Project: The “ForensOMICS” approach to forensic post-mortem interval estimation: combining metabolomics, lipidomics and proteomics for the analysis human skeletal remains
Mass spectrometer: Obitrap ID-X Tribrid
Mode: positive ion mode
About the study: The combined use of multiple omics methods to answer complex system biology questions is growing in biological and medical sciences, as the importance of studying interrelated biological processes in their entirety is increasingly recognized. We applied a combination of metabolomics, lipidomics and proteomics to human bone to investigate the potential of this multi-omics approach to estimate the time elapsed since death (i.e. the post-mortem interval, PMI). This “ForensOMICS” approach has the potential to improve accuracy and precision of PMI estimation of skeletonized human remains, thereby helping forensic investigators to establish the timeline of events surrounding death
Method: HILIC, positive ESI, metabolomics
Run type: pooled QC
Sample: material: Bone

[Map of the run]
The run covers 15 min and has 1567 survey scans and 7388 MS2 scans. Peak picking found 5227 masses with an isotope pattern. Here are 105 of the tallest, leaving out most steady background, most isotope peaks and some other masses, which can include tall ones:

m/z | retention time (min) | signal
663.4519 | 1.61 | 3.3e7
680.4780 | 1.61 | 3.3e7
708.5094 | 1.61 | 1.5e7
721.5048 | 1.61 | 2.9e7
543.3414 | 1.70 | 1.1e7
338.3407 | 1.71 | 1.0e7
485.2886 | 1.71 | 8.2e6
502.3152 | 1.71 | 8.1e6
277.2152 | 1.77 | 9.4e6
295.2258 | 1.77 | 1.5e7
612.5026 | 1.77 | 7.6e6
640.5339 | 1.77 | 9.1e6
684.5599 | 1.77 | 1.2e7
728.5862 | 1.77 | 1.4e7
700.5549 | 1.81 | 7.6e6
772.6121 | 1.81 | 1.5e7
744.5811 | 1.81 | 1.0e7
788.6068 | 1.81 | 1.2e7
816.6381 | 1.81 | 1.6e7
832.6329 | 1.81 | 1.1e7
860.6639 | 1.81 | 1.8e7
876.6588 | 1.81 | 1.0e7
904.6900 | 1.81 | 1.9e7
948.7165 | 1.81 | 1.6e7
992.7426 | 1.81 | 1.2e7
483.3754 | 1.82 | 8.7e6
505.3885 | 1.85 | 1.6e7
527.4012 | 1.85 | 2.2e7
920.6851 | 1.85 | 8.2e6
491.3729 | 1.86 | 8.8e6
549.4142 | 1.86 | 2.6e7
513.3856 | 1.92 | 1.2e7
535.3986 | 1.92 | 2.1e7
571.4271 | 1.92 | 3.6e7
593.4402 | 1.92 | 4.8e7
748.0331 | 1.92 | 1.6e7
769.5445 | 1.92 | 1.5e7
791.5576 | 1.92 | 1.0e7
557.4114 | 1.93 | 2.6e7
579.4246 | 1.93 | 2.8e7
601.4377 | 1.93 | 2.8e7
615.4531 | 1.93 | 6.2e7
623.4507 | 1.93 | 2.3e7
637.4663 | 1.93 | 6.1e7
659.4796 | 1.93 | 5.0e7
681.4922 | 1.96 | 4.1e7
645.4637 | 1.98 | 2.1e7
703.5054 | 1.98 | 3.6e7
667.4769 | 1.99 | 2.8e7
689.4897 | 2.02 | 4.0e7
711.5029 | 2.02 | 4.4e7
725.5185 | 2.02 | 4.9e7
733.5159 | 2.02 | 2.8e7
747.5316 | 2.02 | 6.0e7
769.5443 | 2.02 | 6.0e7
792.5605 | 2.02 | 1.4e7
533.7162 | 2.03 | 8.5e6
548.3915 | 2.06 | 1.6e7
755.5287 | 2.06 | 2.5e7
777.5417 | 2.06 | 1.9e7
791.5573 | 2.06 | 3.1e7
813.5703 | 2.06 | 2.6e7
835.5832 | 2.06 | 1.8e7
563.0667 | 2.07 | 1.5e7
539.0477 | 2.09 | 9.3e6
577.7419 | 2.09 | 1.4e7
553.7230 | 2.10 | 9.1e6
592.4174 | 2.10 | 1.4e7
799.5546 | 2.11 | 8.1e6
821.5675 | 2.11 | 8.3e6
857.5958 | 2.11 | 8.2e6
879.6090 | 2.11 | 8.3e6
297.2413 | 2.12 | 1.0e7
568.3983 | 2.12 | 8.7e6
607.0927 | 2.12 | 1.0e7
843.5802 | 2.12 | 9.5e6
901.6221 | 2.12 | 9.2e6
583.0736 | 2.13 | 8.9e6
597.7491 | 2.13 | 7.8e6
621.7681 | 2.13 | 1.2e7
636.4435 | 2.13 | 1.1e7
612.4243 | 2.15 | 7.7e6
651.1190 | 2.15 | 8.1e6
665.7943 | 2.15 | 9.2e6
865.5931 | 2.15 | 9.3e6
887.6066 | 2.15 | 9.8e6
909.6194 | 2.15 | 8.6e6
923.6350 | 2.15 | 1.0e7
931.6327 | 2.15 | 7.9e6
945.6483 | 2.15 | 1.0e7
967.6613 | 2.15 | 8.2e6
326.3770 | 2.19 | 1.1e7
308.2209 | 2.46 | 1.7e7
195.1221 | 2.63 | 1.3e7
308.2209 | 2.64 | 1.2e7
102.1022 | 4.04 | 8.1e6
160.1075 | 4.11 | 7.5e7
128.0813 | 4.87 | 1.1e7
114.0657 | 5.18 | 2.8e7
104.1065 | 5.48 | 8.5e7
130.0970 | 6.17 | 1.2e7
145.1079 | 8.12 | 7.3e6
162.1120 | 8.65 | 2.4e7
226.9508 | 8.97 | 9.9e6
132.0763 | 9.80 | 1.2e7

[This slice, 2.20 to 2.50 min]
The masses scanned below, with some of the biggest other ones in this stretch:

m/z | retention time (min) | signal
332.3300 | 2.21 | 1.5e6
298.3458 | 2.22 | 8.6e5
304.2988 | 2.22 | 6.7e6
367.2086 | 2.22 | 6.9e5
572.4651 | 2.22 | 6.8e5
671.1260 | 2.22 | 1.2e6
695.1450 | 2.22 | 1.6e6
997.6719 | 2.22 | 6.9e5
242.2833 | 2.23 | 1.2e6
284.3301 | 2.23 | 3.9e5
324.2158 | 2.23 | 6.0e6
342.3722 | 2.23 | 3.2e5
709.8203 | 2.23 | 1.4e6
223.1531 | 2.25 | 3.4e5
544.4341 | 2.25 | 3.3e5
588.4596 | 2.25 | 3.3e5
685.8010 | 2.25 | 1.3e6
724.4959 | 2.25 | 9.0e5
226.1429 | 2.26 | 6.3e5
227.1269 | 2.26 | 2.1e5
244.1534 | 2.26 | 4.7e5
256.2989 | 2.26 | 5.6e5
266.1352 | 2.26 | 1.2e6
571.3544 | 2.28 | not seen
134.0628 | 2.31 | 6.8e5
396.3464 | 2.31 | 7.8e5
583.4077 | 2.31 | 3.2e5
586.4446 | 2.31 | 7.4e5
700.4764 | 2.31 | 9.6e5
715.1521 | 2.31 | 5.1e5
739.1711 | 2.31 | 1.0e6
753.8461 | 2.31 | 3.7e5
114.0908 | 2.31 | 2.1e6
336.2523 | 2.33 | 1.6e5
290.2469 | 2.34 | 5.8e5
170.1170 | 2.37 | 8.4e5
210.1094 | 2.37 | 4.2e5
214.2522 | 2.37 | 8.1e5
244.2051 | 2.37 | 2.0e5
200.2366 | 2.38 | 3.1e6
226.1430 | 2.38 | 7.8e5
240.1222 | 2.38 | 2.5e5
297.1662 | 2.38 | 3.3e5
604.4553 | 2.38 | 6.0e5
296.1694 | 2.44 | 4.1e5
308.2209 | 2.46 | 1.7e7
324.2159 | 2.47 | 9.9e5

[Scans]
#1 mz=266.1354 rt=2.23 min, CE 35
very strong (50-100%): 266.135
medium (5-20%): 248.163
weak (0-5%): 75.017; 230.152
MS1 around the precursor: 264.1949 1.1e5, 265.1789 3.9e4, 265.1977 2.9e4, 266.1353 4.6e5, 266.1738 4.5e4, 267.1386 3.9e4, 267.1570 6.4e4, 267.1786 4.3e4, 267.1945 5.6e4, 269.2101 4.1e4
The ion is C12H21NNaO4+. This ion alone may not settle the call.

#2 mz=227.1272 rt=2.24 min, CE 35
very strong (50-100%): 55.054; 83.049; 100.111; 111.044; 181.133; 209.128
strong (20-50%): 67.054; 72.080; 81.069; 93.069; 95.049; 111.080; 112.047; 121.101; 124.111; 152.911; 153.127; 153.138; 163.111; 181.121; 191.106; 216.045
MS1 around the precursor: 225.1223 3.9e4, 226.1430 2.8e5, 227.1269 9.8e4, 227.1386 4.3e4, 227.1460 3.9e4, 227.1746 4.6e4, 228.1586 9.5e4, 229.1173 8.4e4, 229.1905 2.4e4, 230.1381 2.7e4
The ion is C12H19O4+.
Structure candidates for C12H18O4 [M+H]+, most likely first: OC1C=COC2COC3(CCCCC3)OC12: 12%; Phomolide B, CCCC1CC2OC2C=CC(O)CC(=O)O1: 6%; CC(CCCC1=CC(C)OC1=O)CC(=O)O (in silico): 3%; other: 79%
Peak formulas, by exact mass: 191.106: C12H15O2+ (loss of 2 H2O); 181.121: C11H17O2+ (loss of CH2O2); 163.111: C11H15O+ (loss of CH2O2 + H2O); 153.127: C10H17O+ (loss of C2H2O3); 121.101: C9H13+ (loss of C3H6O4); 111.080: C7H11O+ (loss of C5H8O3); 111.044: C6H7O2+ (loss of C6H12O2); 95.049: C6H7O+ (loss of C6H12O3); 93.069: C7H9+ (loss of C5H10O4); 83.049: C5H7O+ (loss of C7H12O3); 81.069: C6H9+ (loss of C6H10O4); 67.054: C5H7+ (loss of C7H12O4); 55.054: C4H7+ (loss of C8H12O4)

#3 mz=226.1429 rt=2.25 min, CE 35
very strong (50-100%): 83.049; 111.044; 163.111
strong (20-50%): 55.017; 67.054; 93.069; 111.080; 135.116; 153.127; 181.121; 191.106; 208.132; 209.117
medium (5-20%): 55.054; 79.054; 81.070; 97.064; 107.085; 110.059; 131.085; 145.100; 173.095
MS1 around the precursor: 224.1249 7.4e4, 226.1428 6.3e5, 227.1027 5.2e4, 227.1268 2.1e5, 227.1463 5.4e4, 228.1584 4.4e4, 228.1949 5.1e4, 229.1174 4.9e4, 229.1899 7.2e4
The ion is C12H20NO3+.
Peak formulas, by exact mass: 209.117: C12H17O3+ (loss of NH3); 208.132: C12H18NO2+ (loss of H2O); 191.106: C12H15O2+ (loss of H2O + NH3); 181.121: C11H17O2+ (loss of CH3NO); 173.095: C12H13O+ (loss of 2 H2O + NH3); 163.111: C11H15O+ (loss of CH5NO2); 153.127: C10H17O+ (loss of C2H3NO2); 145.100: C11H13+; 135.116: C10H15+ (loss of C2H5NO3); 131.085: C10H11+; 111.080: C7H11O+ (loss of C5H9NO2); 111.044: C6H7O2+ (loss of C6H13NO); 110.059: C6H8NO+ (loss of C6H12O2); 107.085: C8H11+ (loss of C4H9NO3); 97.064: C6H9O+ (loss of C6H11NO2); 93.069: C7H9+ (loss of C5H11NO3); 83.049: C5H7O+ (loss of C7H13NO2); 81.070: C6H9+ (loss of C6H11NO3); 79.054: C6H7+ (loss of C6H13NO3); 67.054: C5H7+ (loss of C7H13NO3); 55.054: C4H7+ (loss of C8H13NO3); 55.017: C3H3O+ (loss of C9H17NO2)

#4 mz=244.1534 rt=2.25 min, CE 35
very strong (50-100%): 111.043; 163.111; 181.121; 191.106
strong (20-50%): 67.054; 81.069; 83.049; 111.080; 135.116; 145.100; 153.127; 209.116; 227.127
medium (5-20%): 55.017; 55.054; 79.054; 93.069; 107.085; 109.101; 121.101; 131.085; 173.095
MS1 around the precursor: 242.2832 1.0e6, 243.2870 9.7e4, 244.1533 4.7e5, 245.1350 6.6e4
The ion is C12H22NO4+.
Peak formulas, by exact mass: 227.127: C12H19O4+ (loss of NH3); 209.116: C12H17O3+ (loss of H2O + NH3); 191.106: C12H15O2+ (loss of 2 H2O + NH3); 181.121: C11H17O2+ (loss of CH5NO2); 173.095: C12H13O+; 163.111: C11H15O+; 153.127: C10H17O+ (loss of C2H5NO3); 145.100: C11H13+; 135.116: C10H15+ (loss of C2H7NO4); 131.085: C10H11+; 121.101: C9H13+ (loss of C3H9NO4); 111.080: C7H11O+ (loss of C5H11NO3); 111.043: C6H7O2+ (loss of C6H15NO2); 109.101: C8H13+ (loss of C4H9NO4); 107.085: C8H11+ (loss of C4H11NO4); 93.069: C7H9+ (loss of C5H13NO4); 83.049: C5H7O+ (loss of C7H15NO3); 81.069: C6H9+ (loss of C6H13NO4); 79.054: C6H7+ (loss of C6H15NO4); 67.054: C5H7+ (loss of C7H15NO4); 55.054: C4H7+ (loss of C8H15NO4); 55.017: C3H3O+ (loss of C9H19NO3)

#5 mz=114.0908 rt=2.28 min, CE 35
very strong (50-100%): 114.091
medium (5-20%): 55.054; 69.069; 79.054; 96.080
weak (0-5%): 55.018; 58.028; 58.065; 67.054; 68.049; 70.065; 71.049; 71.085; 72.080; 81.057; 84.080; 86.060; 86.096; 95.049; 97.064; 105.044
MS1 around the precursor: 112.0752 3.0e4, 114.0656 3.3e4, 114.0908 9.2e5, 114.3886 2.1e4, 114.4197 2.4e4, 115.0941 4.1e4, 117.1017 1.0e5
The ion is C6H12NO+.
Peak formulas, by exact mass: 114.091: C6H12NO+ (precursor); 97.064: C6H9O+ (loss of NH3); 96.080: C6H10N+ (loss of H2O); 86.096: C5H12N+ (loss of CO); 86.060: C4H8NO+ (loss of C2H4); 84.080: C5H10N+ (loss of CH2O); 79.054: C6H7+ (loss of H2O + NH3); 72.080: C4H10N+ (loss of C2H2O); 71.085: C5H11+ (loss of HNCO); 71.049: C4H7O+ (loss of C2H5N); 70.065: C4H8N+ (loss of C2H4O); 69.069: C5H9+ (loss of CH3NO); 68.049: C4H6N+ (loss of C2H6O); 67.054: C5H7+ (loss of CH5NO); 58.065: C3H8N+ (loss of C3H4O); 58.028: C2H4NO+ (loss of C4H8); 55.054: C4H7+ (loss of C2H5NO); 55.018: C3H3O+ (loss of C3H9N)

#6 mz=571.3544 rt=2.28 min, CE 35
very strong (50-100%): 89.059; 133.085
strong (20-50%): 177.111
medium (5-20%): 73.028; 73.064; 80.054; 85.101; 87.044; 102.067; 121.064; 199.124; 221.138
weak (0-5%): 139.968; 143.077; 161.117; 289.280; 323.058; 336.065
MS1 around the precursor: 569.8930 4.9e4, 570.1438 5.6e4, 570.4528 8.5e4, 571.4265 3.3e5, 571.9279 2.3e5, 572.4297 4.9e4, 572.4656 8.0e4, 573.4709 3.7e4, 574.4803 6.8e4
Tentative formulas, best first: C27H52N2NaO9+, score 0.12.

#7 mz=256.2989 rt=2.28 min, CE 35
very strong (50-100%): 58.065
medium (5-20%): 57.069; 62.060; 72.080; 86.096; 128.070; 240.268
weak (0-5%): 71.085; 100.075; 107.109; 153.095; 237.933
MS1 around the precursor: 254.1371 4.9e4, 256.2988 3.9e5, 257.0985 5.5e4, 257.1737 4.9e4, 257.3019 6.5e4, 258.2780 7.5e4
Ion C17H38N+, likely [M]+ of C17H38N; structure open.
Structure candidates, most likely first: Trimethyltetradecylammonium, CCCCCCCCCCCCCC[N+](C)(C)C as [M]+: 25%; N,N-dimethylpentadecan-1-amine, CCCCCCCCCCCCCCCN(C)C as [M+H]+: 3%; other: 72%
Peak formulas, by exact mass: 240.268: C16H34N+ (loss of CH4); 86.096: C5H12N+ (loss of C12H26); 72.080: C4H10N+ (loss of C13H28); 58.065: C3H8N+ (loss of C14H30); 57.069: C4H9+ (loss of C13H29N)

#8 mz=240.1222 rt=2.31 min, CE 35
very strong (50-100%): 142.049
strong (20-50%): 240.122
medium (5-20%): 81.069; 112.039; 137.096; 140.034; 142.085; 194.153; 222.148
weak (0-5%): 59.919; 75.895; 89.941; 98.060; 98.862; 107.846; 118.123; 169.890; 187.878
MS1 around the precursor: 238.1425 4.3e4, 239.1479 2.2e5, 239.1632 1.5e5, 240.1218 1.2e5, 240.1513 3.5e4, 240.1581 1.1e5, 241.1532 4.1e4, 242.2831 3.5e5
Likely Dihydroisoflavipucine, Cc1cc2c(c(=O)[nH]1)OC(C(O)CC(C)C)O2 (C12H17NO4, [M+H]+). This scan alone may not settle the call. The spectrum may be mixed.
Structure candidates for C12H17NO4 [M+H]+, most likely first: Dihydroisoflavipucine, Cc1cc2c(c(=O)[nH]1)OC(C(O)CC(C)C)O2: 76%; other: 24%
Peak formulas, by exact mass: 240.122: C12H18NO4+ (precursor); 142.085: C7H12NO2+ (loss of C5H6O2); 142.049: C6H8NO3+ (loss of C6H10O); 140.034: C6H6NO3+ (loss of C6H12O); 137.096: C9H13O+ (loss of C3H5NO3); 112.039: C5H6NO2+ (loss of C7H12O2); 98.060: C5H8NO+ (loss of C7H10O3); 81.069: C6H9+ (loss of C6H9NO4)

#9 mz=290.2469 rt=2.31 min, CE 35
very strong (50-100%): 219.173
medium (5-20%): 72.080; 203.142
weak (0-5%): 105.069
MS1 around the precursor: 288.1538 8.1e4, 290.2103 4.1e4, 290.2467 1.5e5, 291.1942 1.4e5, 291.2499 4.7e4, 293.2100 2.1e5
The ion is C19H32NO+.
Peak formulas, by exact mass: 219.173: C15H23O+ (loss of C4H9N); 203.142: C14H19O+ (loss of C5H13N); 72.080: C4H10N+

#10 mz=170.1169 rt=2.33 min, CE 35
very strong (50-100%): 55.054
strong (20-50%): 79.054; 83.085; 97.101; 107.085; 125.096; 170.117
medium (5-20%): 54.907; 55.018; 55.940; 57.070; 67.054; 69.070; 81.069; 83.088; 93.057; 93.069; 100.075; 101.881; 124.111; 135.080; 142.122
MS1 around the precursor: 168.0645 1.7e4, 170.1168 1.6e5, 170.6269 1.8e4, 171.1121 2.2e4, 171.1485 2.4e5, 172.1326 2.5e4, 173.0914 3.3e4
The ion is C9H16NO2+.
Peak formulas, by exact mass: 170.117: C9H16NO2+ (precursor); 142.122: C8H16NO+ (loss of CO); 135.080: C9H11O+ (loss of H2O + NH3); 125.096: C8H13O+ (loss of CH3NO); 124.111: C8H14N+ (loss of CH2O2); 107.085: C8H11+ (loss of CH5NO2); 100.075: C5H10NO+ (loss of C4H6O); 97.101: C7H13+ (loss of C2H3NO2); 93.069: C7H9+ (loss of C2H7NO2); 93.057: C6H7N+•; 83.085: C6H11+ (loss of C3H5NO2); 81.069: C6H9+ (loss of C3H7NO2); 79.054: C6H7+ (loss of C3H9NO2); 69.070: C5H9+ (loss of C4H7NO2); 67.054: C5H7+ (loss of C4H9NO2); 57.070: C4H9+ (loss of C5H7NO2); 55.054: C4H7+ (loss of C5H9NO2); 55.018: C3H3O+ (loss of C6H13NO)

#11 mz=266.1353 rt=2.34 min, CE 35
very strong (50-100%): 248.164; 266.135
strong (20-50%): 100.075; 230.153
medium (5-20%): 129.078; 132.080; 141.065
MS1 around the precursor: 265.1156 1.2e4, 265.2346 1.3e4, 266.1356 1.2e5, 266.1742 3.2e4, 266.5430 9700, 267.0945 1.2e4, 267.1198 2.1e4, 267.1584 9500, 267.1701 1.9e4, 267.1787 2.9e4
Comes out with scan 4, and the two masses fit one molecule, C12H21NO4, as [M+H]+ there and [M+Na]+ here. That would make the ion C12H21NNaO4+.

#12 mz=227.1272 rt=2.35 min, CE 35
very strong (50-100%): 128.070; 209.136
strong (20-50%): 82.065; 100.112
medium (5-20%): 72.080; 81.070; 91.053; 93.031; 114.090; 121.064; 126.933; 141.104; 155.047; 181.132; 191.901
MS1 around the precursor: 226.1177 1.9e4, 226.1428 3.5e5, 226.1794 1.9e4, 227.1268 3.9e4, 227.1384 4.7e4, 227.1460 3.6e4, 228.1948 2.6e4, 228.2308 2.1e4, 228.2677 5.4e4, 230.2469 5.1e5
Comes out with scan 4, and together they fit one molecule, C12H21NO4, as [M+H]+ there and [M+H-NH3]+ here. The ion is then C12H19O4+.

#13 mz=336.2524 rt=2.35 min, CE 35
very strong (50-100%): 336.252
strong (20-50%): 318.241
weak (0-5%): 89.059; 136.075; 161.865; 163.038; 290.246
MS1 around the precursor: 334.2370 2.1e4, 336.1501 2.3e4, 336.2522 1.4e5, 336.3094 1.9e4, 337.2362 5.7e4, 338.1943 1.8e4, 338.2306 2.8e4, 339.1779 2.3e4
Ion C20H34NO3+, likely [M+H]+ of C20H33NO3; structure open.
Peak formulas, by exact mass: 336.252: C20H34NO3+ (precursor); 318.241: C20H32NO2+ (loss of H2O); 290.246: C19H32NO+ (loss of CH2O2); 163.038: C9H7O3+; 136.075: C8H10NO+

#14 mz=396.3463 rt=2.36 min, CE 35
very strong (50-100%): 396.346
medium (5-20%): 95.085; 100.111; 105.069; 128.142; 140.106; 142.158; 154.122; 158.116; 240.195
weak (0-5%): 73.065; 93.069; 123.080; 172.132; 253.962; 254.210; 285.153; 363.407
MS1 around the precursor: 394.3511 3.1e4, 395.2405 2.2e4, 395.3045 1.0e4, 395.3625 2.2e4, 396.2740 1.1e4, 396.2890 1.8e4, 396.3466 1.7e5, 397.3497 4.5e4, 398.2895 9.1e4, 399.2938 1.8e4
Ion C24H46NO3+, likely [M+H]+ of C24H45NO3; structure open. This scan alone may not settle the call.
Structure candidates for C24H45NO3 [M+H]+, most likely first: 4-[(hexadecanoylamino)methyl]cyclohexane-1-carboxylic acid, CCCCCCCCCCCCCCCC(=O)NCC1CCC(C(=O)O)CC1: 19%; other: 81%
Peak formulas, by exact mass: 396.346: C24H46NO3+ (precursor); 254.210: C15H28NO2+ (loss of C9H18O); 240.195: C14H26NO2+ (loss of C10H20O); 172.132: C9H18NO2+; 158.116: C8H16NO2+; 154.122: C9H16NO+; 142.158: C9H20N+; 140.106: C8H14NO+; 128.142: C8H18N+; 123.080: C8H11O+; 105.069: C8H9+; 100.111: C6H14N+; 95.085: C7H11+; 93.069: C7H9+; 73.065: C4H9O+

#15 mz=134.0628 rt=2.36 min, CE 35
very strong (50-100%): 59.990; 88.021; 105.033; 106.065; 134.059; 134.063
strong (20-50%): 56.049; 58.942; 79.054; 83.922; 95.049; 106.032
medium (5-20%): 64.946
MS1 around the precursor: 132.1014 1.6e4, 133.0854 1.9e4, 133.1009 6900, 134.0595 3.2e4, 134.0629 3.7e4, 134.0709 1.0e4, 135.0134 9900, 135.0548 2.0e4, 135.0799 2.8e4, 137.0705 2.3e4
Best ion formula, uncertain: C5H12NOS+. This scan alone may not settle the call. The spectrum may be mixed.

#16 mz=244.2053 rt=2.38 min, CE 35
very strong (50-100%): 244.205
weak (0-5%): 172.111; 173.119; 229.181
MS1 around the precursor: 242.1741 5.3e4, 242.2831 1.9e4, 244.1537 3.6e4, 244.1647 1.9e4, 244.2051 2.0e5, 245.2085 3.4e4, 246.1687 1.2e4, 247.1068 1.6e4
The ion is C17H26N+.
Structure candidates, most likely first: 1-hexyl-2,3,3-trimethylindol-1-ium, CCCCCC[N+]1=C(C)C(C)(C)c2ccccc21 as [M]+: 8%; 2,2,4-trimethyl-6-pentyl-1H-quinoline, CCCCCc1ccc2c(c1)C(C)=CC(C)(C)N2 as [M+H]+: 7%; other: 85%
Peak formulas, by exact mass: 244.205: C17H26N+ (precursor); 229.181: C16H23N+•; 173.119: C12H15N+•; 172.111: C12H14N+ (loss of C5H12)

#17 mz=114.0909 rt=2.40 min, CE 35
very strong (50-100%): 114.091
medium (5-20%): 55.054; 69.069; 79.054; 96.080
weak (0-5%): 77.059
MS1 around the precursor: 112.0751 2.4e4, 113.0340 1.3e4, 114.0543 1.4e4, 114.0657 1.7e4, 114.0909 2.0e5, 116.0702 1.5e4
The ion is C6H12NO+.
Peak formulas, by exact mass: 114.091: C6H12NO+ (precursor); 96.080: C6H10N+ (loss of H2O); 79.054: C6H7+ (loss of H2O + NH3); 69.069: C5H9+ (loss of CH3NO); 55.054: C4H7+ (loss of C2H5NO)

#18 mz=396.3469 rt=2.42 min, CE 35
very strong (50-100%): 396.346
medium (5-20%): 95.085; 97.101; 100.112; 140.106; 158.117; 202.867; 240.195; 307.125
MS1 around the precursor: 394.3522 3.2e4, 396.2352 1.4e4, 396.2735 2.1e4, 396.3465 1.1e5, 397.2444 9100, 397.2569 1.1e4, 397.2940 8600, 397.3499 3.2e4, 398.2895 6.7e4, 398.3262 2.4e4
Ion C24H46NO3+, likely [M+H]+ of C24H45NO3; structure open.
Structure candidates for C24H45NO3 [M+H]+, most likely first: 4-[(hexadecanoylamino)methyl]cyclohexane-1-carboxylic acid, CCCCCCCCCCCCCCCC(=O)NCC1CCC(C(=O)O)CC1: 20%; other: 80%
Peak formulas, by exact mass: 396.346: C24H46NO3+ (precursor); 240.195: C14H26NO2+ (loss of C10H20O); 158.117: C8H16NO2+; 140.106: C8H14NO+; 100.112: C6H14N+; 97.101: C7H13+; 95.085: C7H11+

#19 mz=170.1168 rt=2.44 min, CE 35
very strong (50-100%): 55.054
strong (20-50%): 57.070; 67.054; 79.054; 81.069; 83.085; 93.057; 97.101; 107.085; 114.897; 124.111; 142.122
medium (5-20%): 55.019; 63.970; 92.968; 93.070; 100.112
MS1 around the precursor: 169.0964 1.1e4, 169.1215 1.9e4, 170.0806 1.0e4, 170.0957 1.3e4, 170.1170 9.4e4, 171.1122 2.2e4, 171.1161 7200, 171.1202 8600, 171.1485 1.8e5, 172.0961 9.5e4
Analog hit: Azelaic acid | O=C(O)CCCCCCCC(=O)O | [M+H-H2O]+ | delta -0.9840 | +HN -O. (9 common, 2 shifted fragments) That gives C9H16NO2+. Treat the relationship as a lead only.
Peak formulas, by exact mass: 124.111: C8H14N+ (loss of CH2O2); 107.085: C8H11+ (loss of CH5NO2); 100.112: C6H14N+ (loss of C3H2O2); 97.101: C7H13+ (loss of C2H3NO2); 93.070: C7H9+ (loss of C2H7NO2); 83.085: C6H11+ (loss of C3H5NO2); 81.069: C6H9+ (loss of C3H7NO2); 79.054: C6H7+ (loss of C3H9NO2); 67.054: C5H7+ (loss of C4H9NO2); 55.054: C4H7+ (loss of C5H9NO2)

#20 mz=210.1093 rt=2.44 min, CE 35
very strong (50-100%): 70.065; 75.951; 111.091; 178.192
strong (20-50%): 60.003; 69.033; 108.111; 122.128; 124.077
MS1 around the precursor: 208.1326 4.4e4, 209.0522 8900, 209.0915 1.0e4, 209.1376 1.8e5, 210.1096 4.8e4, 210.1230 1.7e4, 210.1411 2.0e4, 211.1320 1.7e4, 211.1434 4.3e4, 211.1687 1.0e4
Best ion formula, uncertain: C9H17NNaO3+. This scan alone may not settle the call. Some main peaks are unassigned, so the spectrum may be mixed.

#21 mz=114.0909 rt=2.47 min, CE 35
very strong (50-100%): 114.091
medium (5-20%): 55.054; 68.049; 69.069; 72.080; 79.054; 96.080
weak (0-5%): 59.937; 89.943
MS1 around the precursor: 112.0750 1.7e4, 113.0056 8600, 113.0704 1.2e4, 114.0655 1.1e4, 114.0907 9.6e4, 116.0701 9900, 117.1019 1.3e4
The ion is C6H12NO+.
Peak formulas, by exact mass: 114.091: C6H12NO+ (precursor); 96.080: C6H10N+ (loss of H2O); 79.054: C6H7+ (loss of H2O + NH3); 72.080: C4H10N+ (loss of C2H2O); 69.069: C5H9+ (loss of CH3NO); 68.049: C4H6N+ (loss of C2H6O); 55.054: C4H7+ (loss of C2H5NO)

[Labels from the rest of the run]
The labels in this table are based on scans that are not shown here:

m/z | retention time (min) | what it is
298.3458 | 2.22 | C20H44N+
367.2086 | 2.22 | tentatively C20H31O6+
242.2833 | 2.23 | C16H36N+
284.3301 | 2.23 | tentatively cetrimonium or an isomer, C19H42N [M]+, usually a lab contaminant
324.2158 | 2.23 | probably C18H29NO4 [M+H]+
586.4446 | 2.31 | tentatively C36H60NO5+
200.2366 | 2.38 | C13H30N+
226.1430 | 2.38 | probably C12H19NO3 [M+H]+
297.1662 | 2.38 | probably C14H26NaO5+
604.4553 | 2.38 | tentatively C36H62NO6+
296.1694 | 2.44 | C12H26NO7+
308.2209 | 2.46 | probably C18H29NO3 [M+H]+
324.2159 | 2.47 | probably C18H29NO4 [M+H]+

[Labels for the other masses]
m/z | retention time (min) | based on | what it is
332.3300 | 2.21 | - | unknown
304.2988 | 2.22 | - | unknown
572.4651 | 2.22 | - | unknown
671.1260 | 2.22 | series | probably a PEG-type polymer or detergent, one of a series 44.026 Da apart in neutral mass
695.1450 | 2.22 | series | probably a PEG-type polymer or detergent, one of a series 44.026 Da apart in neutral mass
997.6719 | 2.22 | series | probably a PEG-type polymer or detergent, one of a series 44.026 Da apart in neutral mass
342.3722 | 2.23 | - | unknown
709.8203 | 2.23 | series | probably a PEG-type polymer or detergent, one of a series 44.026 Da apart in neutral mass
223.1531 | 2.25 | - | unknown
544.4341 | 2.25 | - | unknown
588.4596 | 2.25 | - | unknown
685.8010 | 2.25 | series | probably a PEG-type polymer or detergent, one of a series 44.026 Da apart in neutral mass
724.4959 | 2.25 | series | probably a PEG-type polymer or detergent, one of a series 44.026 Da apart in neutral mass
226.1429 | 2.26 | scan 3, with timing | probably [M+H-H2O]+ of the molecule that gives 244.1534 (C12H21NO4)
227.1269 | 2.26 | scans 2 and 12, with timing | probably [M+H-NH3]+ of the molecule that gives 244.1534 (C12H21NO4)
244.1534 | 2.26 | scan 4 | C12H22NO4+, which with 266.1352, 226.1429 and 227.1269 fits [M+H]+ of C12H21NO4
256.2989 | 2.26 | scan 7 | probably C17H38N [M]+
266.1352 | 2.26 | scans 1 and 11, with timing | probably [M+Na]+ of the molecule that gives 244.1534 (C12H21NO4)
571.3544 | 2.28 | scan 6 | unknown
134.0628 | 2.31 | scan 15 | tentatively C5H12NOS+ (the spectrum may be mixed)
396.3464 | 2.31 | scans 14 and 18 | probably C24H45NO3 [M+H]+
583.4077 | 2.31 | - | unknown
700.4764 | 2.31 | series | probably a PEG-type polymer or detergent, one of a series 44.026 Da apart in neutral mass
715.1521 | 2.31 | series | probably a PEG-type polymer or detergent, one of a series 44.026 Da apart in neutral mass
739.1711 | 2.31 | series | probably a PEG-type polymer or detergent, one of a series 44.026 Da apart in neutral mass
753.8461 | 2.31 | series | probably a PEG-type polymer or detergent, one of a series 44.026 Da apart in neutral mass
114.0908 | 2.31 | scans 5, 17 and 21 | C6H12NO+
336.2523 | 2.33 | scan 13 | probably C20H33NO3 [M+H]+
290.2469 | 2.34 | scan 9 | C19H32NO+
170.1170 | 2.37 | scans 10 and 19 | C9H16NO2+
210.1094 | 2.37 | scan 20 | tentatively C9H17NNaO3+ (the spectrum may be mixed)
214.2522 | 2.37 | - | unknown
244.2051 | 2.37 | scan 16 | C17H26N+
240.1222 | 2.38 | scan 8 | likely Dihydroisoflavipucine, C12H17NO4 [M+H]+ (the spectrum may be mixed)

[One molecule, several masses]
- At 2.26 min, 4 masses probably come from one molecule, C12H21NO4: 244.1534 [M+H]+, 266.1352 [M+Na]+, 226.1429 [M+H-H2O]+ and 227.1269 [M+H-NH3]+.